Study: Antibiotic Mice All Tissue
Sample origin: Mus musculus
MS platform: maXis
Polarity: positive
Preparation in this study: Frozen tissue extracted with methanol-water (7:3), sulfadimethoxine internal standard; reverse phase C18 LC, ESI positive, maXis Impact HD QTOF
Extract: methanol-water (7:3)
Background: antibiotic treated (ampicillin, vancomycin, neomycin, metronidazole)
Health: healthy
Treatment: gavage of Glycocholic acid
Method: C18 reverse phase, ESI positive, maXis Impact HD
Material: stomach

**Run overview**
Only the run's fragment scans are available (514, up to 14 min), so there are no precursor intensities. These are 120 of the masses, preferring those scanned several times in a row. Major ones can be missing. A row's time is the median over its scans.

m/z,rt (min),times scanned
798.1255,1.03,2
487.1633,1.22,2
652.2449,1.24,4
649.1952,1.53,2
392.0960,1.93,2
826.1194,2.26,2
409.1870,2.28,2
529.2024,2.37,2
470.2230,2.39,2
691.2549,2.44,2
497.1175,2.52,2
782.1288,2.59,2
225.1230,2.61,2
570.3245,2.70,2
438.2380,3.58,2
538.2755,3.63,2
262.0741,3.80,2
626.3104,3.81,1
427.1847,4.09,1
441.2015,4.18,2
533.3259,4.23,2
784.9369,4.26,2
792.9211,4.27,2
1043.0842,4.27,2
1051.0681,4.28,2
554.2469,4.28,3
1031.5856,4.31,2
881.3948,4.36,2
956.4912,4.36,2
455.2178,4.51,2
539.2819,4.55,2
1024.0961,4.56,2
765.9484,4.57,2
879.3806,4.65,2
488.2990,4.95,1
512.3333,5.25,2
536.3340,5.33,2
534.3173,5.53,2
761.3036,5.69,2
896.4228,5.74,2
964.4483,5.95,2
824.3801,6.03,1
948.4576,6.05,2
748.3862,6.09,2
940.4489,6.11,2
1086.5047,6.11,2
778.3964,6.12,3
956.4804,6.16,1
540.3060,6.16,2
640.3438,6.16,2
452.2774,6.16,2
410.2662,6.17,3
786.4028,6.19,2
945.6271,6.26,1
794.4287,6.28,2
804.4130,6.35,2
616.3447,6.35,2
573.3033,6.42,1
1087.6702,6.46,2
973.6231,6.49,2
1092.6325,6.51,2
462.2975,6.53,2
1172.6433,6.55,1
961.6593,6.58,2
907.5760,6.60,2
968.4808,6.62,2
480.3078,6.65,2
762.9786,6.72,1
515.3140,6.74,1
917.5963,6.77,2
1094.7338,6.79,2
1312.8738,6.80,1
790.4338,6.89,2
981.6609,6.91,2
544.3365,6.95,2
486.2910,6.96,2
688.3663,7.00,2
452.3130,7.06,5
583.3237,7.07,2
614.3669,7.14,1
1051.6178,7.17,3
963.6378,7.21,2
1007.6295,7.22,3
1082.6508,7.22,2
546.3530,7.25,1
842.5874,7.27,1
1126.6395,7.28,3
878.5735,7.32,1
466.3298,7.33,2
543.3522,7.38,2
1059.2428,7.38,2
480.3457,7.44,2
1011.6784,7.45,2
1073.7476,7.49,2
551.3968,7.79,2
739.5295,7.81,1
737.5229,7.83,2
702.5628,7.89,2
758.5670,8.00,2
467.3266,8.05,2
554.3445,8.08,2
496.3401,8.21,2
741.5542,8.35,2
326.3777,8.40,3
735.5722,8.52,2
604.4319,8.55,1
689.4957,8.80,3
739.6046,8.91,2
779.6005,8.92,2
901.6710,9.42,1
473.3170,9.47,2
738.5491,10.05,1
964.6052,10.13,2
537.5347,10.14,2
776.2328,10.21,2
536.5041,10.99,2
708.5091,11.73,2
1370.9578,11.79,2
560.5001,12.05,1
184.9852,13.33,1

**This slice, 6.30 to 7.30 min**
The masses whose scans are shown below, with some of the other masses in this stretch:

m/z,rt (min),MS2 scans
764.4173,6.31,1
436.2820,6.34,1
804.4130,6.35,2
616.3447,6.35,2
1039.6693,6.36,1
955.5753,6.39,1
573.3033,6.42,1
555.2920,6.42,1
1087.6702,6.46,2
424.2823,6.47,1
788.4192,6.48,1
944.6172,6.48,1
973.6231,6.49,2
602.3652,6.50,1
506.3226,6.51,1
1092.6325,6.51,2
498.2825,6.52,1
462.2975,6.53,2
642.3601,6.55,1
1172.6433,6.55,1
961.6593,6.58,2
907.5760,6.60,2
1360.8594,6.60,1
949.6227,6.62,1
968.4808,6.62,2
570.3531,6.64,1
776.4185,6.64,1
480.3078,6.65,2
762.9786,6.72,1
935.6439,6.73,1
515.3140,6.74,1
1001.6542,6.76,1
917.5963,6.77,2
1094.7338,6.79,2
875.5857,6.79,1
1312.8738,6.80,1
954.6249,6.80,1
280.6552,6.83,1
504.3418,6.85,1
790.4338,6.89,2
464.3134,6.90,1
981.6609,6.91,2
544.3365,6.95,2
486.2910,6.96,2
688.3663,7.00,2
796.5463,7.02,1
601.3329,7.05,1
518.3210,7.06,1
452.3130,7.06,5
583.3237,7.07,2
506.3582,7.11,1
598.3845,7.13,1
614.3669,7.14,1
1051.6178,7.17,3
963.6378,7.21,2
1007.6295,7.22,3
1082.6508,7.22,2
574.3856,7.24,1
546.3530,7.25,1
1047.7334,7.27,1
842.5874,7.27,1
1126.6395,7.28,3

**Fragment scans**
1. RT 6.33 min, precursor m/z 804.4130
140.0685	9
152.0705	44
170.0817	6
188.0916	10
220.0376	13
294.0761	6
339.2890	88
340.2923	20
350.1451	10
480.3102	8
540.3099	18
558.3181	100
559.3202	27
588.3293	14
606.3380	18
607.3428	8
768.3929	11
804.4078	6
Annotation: Mass differences fit 2 H2O to 768.3929. Fragments with one fitting formula: 152.0705 C8H10NO2+.

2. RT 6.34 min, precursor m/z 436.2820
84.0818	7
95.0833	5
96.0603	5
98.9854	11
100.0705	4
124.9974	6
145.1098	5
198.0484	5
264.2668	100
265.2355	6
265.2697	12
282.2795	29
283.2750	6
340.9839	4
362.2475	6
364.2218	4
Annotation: Best ion formula, uncertain: C21H43NO6P+. A better scan would help confirm this.
Fragment ions: m/z 364.2218 C17H35NO5P+ loss of C4H8O | m/z 282.2795 C18H36NO+ | m/z 264.2668 C18H34N+

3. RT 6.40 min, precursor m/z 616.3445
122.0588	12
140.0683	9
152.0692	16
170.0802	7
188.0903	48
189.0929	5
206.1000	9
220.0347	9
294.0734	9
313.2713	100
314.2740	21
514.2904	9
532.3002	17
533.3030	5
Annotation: C27H55NO12P+; most likely C27H54NO12P as [M+H]+. No structure assigned. Likely class: Glycerophospholipids.
Ranked candidates for C27H54NO12P [M+H]+: CCCCCCCCCCCCCCCC(=O)OCC(O)COP(=O)(O)OCCNCC1(O)OCC(O)C(O)C1O: 0.41 | CCCCCCCCCCCCCCCC(=O)OC(CO)COP(=O)(O)OCCNCC1(O)OCC(O)C(O)C1O: 0.13 | something else: 0.46
Fragment ions: m/z 532.3002 C26H47NO8P+ | m/z 514.2904 C26H45NO7P+ | m/z 313.2713 C19H37O3+ | m/z 294.0734 C10H17NO7P+ | m/z 188.0903 C8H14NO4+ | m/z 170.0802 C8H12NO3+ | m/z 122.0588 C7H8NO+

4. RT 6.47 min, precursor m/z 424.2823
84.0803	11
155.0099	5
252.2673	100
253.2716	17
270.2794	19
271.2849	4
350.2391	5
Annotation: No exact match. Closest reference: LPE O-16:1 ([M+H]+ 438.2979), shifted by -14.0157 (-CH2). Ion C20H43NO6P+, neutral C20H42NO6P. Likely change: one CH2 fewer (demethylated form or lower homolog). Treat the relationship as a lead only.
Fragment ions: m/z 270.2794 C17H36NO+ | m/z 252.2673 C17H34N+ | m/z 155.0099 C3H8O5P+ | m/z 84.0803 C5H10N+

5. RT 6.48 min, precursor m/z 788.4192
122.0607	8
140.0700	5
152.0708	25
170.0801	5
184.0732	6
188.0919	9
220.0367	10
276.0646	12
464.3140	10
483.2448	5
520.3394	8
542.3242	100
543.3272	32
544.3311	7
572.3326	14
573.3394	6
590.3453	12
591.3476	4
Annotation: Mass differences fit C12H20O10 to 464.3140. Fragments with one fitting formula: 152.0708 C8H10NO2+.

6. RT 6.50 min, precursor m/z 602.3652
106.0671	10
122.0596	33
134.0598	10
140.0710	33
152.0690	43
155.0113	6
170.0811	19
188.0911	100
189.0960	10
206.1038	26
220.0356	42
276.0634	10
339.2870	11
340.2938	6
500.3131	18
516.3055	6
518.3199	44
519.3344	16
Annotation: Fragments with one fitting formula: 170.0811 C8H12NO3+, 140.0710 C7H10NO2+.

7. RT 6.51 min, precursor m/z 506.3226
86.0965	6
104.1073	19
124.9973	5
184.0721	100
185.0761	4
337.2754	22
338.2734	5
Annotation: [M+H]+ of LPC 17:2, C25H48NO7P (rule-based lipid annotation).
Fragment ions: m/z 337.2754 C24H35N+• | m/z 184.0721 C5H15NO4P+ | m/z 104.1073 C5H14NO+ | m/z 86.0965 C5H12N+

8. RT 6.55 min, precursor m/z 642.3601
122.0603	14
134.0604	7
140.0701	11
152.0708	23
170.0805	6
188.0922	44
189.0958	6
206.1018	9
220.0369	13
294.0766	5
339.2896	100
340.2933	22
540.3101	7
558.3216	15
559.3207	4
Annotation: Fragments with one fitting formula: 152.0708 C8H10NO2+, 122.0603 C7H8NO+.

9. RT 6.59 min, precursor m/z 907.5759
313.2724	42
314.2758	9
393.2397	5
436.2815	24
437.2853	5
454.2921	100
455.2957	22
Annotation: The ion is C42H89N2O14P2+. Likely class: Glycerophospholipids.
Fragment ions: m/z 313.2724 C19H37O3+

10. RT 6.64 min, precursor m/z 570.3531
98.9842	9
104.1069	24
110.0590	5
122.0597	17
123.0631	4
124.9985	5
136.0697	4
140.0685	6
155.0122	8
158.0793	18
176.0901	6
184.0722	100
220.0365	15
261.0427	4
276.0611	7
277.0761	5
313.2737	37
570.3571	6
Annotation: [M+H]+ of LPC 22:5, C30H52NO7P (rule-based lipid annotation).
Fragment ions: m/z 570.3571 C30H53NO7P+ precursor | m/z 313.2737 C19H37O3+ | m/z 276.0611 C10H15NO6P+ | m/z 220.0365 C7H11NO5P+ | m/z 184.0722 C5H15NO4P+ | m/z 122.0597 C7H8NO+ | m/z 110.0590 C6H8NO+ | m/z 104.1069 C5H14NO+ | m/z 98.9842 H4O4P+

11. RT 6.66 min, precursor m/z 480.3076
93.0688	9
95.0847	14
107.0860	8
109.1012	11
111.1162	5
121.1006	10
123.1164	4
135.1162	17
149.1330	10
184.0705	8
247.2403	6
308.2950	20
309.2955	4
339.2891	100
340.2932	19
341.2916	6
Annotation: The ion is C23H47NO7P+. Likely class: Glycerophospholipids.
Fragment ions: m/z 339.2891 C21H39O3+ | m/z 308.2950 C20H38NO+ | m/z 247.2403 C18H31+ | m/z 149.1330 C11H17+ | m/z 135.1162 C10H15+ | m/z 123.1164 C9H15+ | m/z 121.1006 C9H13+ | m/z 111.1162 C8H15+ | m/z 109.1012 C8H13+ | m/z 107.0860 C8H11+ | m/z 95.0847 C7H11+ | m/z 93.0688 C7H9+

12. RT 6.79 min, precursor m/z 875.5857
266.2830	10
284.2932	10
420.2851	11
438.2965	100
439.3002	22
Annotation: Best ion formula, uncertain: C42H89N2O12P2+.
Fragment ions: m/z 438.2965 C21H45NO6P+ | m/z 420.2851 C21H43NO5P+ | m/z 284.2932 C18H38NO+ | m/z 266.2830 C18H36N+

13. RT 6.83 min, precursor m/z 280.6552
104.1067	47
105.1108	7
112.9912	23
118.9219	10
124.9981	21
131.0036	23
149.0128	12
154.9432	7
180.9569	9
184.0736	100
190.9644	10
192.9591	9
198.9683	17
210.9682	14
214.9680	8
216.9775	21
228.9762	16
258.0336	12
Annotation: Likely inorganic or metal-containing ion.

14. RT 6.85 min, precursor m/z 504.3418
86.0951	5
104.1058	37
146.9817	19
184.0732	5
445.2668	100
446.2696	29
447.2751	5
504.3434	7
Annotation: Tentatively the lipid LPC O-16:0 (C24H52NO6P, [M+Na]+).
Fragment ions: m/z 504.3434 C24H52NNaO6P+ precursor | m/z 445.2668 C21H43NaO6P+ loss of C3H9N | m/z 146.9817 C2H5NaO4P+ | m/z 104.1058 C5H14NO+

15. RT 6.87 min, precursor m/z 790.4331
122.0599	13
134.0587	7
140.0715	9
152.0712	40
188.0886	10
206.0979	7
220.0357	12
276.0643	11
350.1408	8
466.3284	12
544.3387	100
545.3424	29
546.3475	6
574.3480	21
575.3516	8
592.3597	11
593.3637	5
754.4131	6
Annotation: Mass differences fit C12H20O10 to 466.3284. Fragments with one fitting formula: 122.0599 C7H8NO+.

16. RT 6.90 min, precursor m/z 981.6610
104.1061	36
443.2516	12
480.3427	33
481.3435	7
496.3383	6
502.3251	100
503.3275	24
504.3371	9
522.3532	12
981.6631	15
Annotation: Tentatively the lipid LPC O-16:1 (C24H50NO6P, [2M+Na]+). This ion alone may not settle the call.
Fragment ions: m/z 981.6631 C48H100N2NaO12P2+ precursor | m/z 502.3251 C24H50NNaO6P+ | m/z 104.1061 C5H14NO+

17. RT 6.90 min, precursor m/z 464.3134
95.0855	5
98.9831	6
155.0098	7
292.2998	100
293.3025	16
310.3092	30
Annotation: C23H47NO6P+; most likely C23H46NO6P as [M+H]+. No structure assigned. Likely class: Glycerophospholipids.
Ranked candidates for C23H46NO6P [M+H]+: CCCCCC=CCC=CCCCCCCCCNCCOP(=O)(O)OCC(O)CO (in silico): 0.14 | something else: 0.86
Fragment ions: m/z 310.3092 C20H40NO+ | m/z 292.2998 C20H38N+ | m/z 155.0098 C3H8O5P+ | m/z 98.9831 H4O4P+ | m/z 95.0855 C7H11+

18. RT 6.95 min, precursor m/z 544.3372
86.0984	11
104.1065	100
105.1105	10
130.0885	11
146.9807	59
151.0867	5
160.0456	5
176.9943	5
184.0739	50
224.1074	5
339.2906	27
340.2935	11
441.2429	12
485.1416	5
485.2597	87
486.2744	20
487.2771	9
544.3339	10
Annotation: C26H52NNaO7P+; most likely C26H52NO7P as [M+Na]+. No structure assigned. Likely class: Glycerophospholipids.
Fragment ions: m/z 544.3339 C26H52NNaO7P+ precursor | m/z 224.1074 C15H14NO+ | m/z 184.0739 C5H15NO4P+ | m/z 146.9807 C2H5NaO4P+ | m/z 104.1065 C5H14NO+

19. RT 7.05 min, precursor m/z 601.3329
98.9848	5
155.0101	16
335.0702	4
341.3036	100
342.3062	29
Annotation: Probably LPI 18:0, C27H53O12P, as [M+H]+.
Fragment ions: m/z 341.3036 C21H41O3+ | m/z 155.0101 C3H8O5P+ | m/z 98.9848 H4O4P+

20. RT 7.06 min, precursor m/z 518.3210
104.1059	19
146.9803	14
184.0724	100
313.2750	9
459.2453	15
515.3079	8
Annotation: The ion is C24H50NNaO7P+. Likely class: Glycerophospholipids.
Fragment ions: m/z 459.2453 C21H41NaO7P+ loss of C3H9N | m/z 104.1059 C5H14NO+

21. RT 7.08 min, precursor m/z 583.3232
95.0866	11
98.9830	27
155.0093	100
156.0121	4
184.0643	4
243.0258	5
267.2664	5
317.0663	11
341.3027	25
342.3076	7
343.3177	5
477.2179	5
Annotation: Elutes with scan 19, and together they fit one molecule, C27H53O12P, as [M+H]+ there and [M+H-H2O]+ here. Probably LPI 18:0, C27H53O12P, as [M+H-H2O]+.
Fragment ions: m/z 341.3027 C21H41O3+ | m/z 267.2664 C18H35O+ | m/z 243.0258 C6H12O8P+ | m/z 155.0093 C3H8O5P+ | m/z 98.9830 H4O4P+

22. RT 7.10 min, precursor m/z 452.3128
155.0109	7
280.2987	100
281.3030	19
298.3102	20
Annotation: Tentatively the lipid LPE O-17:1 (C22H46NO6P, [M+H]+).
Fragment ions: m/z 298.3102 C19H40NO+ | m/z 280.2987 C19H38N+ | m/z 155.0109 C3H8O5P+

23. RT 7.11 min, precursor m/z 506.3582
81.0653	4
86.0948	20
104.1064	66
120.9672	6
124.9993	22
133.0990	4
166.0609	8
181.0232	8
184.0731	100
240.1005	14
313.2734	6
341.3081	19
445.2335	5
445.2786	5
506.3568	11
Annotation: Lipid LPC O-18:2 (C26H52NO6P, [M+H]+); chains and positions are not fixed.
Fragment ions: m/z 506.3568 C26H53NO6P+ precursor | m/z 341.3081 C24H39N+• | m/z 313.2734 C19H37O3+ | m/z 184.0731 C5H15NO4P+ | m/z 124.9993 C2H6O4P+ | m/z 104.1064 C5H14NO+

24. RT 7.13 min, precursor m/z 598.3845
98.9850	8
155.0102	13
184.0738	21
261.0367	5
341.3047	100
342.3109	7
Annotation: Tentatively the lipid LPC 24:5 (C32H56NO7P, [M+H]+). A better scan would help confirm this.
Fragment ions: m/z 341.3047 C21H41O3+ | m/z 184.0738 C5H15NO4P+ | m/z 155.0102 C3H8O5P+

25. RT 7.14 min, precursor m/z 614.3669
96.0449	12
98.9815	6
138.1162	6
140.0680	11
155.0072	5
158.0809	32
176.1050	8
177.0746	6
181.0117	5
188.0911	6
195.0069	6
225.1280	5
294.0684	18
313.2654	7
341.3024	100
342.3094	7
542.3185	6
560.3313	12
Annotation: Fragments with one fitting formula: 158.0809 C7H12NO3+, 96.0449 C5H6NO+.

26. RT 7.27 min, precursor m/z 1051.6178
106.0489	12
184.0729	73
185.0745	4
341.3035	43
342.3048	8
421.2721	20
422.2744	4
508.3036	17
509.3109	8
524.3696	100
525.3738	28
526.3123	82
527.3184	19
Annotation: Best ion formula, uncertain: C48H97N2O18P2+. Much of the strong signal is not assigned to this ion.

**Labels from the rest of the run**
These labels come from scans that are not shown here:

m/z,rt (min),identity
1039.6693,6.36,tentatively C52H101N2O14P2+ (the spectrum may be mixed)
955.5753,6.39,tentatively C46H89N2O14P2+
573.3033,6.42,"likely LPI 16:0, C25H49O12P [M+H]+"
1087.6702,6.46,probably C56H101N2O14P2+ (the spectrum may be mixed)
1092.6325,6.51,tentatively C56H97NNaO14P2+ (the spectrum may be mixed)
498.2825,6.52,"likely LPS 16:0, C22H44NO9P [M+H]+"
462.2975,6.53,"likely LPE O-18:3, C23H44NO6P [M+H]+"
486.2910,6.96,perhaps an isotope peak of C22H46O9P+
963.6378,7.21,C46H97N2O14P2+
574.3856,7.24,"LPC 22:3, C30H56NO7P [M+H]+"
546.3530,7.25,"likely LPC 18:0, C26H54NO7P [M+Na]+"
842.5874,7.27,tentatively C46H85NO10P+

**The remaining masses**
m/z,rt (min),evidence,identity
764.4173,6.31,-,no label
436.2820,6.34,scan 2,tentatively C21H43NO6P+
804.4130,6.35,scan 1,no label
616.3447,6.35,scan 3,probably C27H54NO12P [M+H]+
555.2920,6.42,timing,probably [M+H-H2O]+ of the molecule that gives 573.3033 (likely LPI 16:0)
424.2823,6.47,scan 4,probably C20H42NO6P [M+H]+
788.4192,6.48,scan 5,no label
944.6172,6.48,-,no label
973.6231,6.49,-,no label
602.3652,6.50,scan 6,no label
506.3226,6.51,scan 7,"LPC 17:2, C25H48NO7P [M+H]+"
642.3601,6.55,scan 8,no label
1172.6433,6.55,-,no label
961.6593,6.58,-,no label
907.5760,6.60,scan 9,C42H89N2O14P2+
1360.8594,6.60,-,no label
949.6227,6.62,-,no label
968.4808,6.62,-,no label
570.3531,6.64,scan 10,"LPC 22:5, C30H52NO7P [M+H]+"
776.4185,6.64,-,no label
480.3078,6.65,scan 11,C23H47NO7P+
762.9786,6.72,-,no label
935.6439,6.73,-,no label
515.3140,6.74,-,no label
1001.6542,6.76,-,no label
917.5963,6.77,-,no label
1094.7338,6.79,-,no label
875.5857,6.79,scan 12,tentatively C42H89N2O12P2+
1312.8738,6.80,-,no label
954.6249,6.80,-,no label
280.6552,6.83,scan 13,probably an inorganic or metal-containing ion
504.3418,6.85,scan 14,"tentatively LPC O-16:0, C24H52NO6P [M+Na]+"
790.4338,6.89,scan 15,no label
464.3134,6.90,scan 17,probably C23H46NO6P [M+H]+
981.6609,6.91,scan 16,"tentatively LPC O-16:1, C24H50NO6P [2M+Na]+"
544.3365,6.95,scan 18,probably C26H52NO7P [M+Na]+
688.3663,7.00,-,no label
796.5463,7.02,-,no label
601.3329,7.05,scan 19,"likely LPI 18:0, C27H53O12P [M+H]+"
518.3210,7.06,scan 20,C24H50NNaO7P+
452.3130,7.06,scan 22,"tentatively LPE O-17:1, C22H46NO6P [M+H]+"
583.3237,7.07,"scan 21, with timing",probably [M+H-H2O]+ of the molecule that gives 601.3329 (likely LPI 18:0)
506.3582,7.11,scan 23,"LPC O-18:2, C26H52NO6P [M+H]+"
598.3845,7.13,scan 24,"tentatively LPC 24:5, C32H56NO7P [M+H]+"
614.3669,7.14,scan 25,no label
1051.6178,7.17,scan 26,tentatively C48H97N2O18P2+ (the spectrum may be mixed)
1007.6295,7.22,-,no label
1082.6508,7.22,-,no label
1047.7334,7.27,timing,probably [2M+H]+ of the molecule that gives 546.3530 (likely LPC 18:0)
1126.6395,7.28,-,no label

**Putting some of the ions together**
- At 6.42 min, 2 masses probably come from one molecule, likely LPI 16:0 (C25H49O12P): 573.3033 [M+H]+ and 555.2920 [M+H-H2O]+.
- At 7.05 min, 2 masses probably come from one molecule, likely LPI 18:0 (C27H53O12P): 601.3329 [M+H]+ and 583.3237 [M+H-H2O]+.
- At 7.25 min, 2 masses probably come from one molecule, likely LPC 18:0 (C26H54NO7P): 546.3530 [M+Na]+ and 1047.7334 [2M+H]+.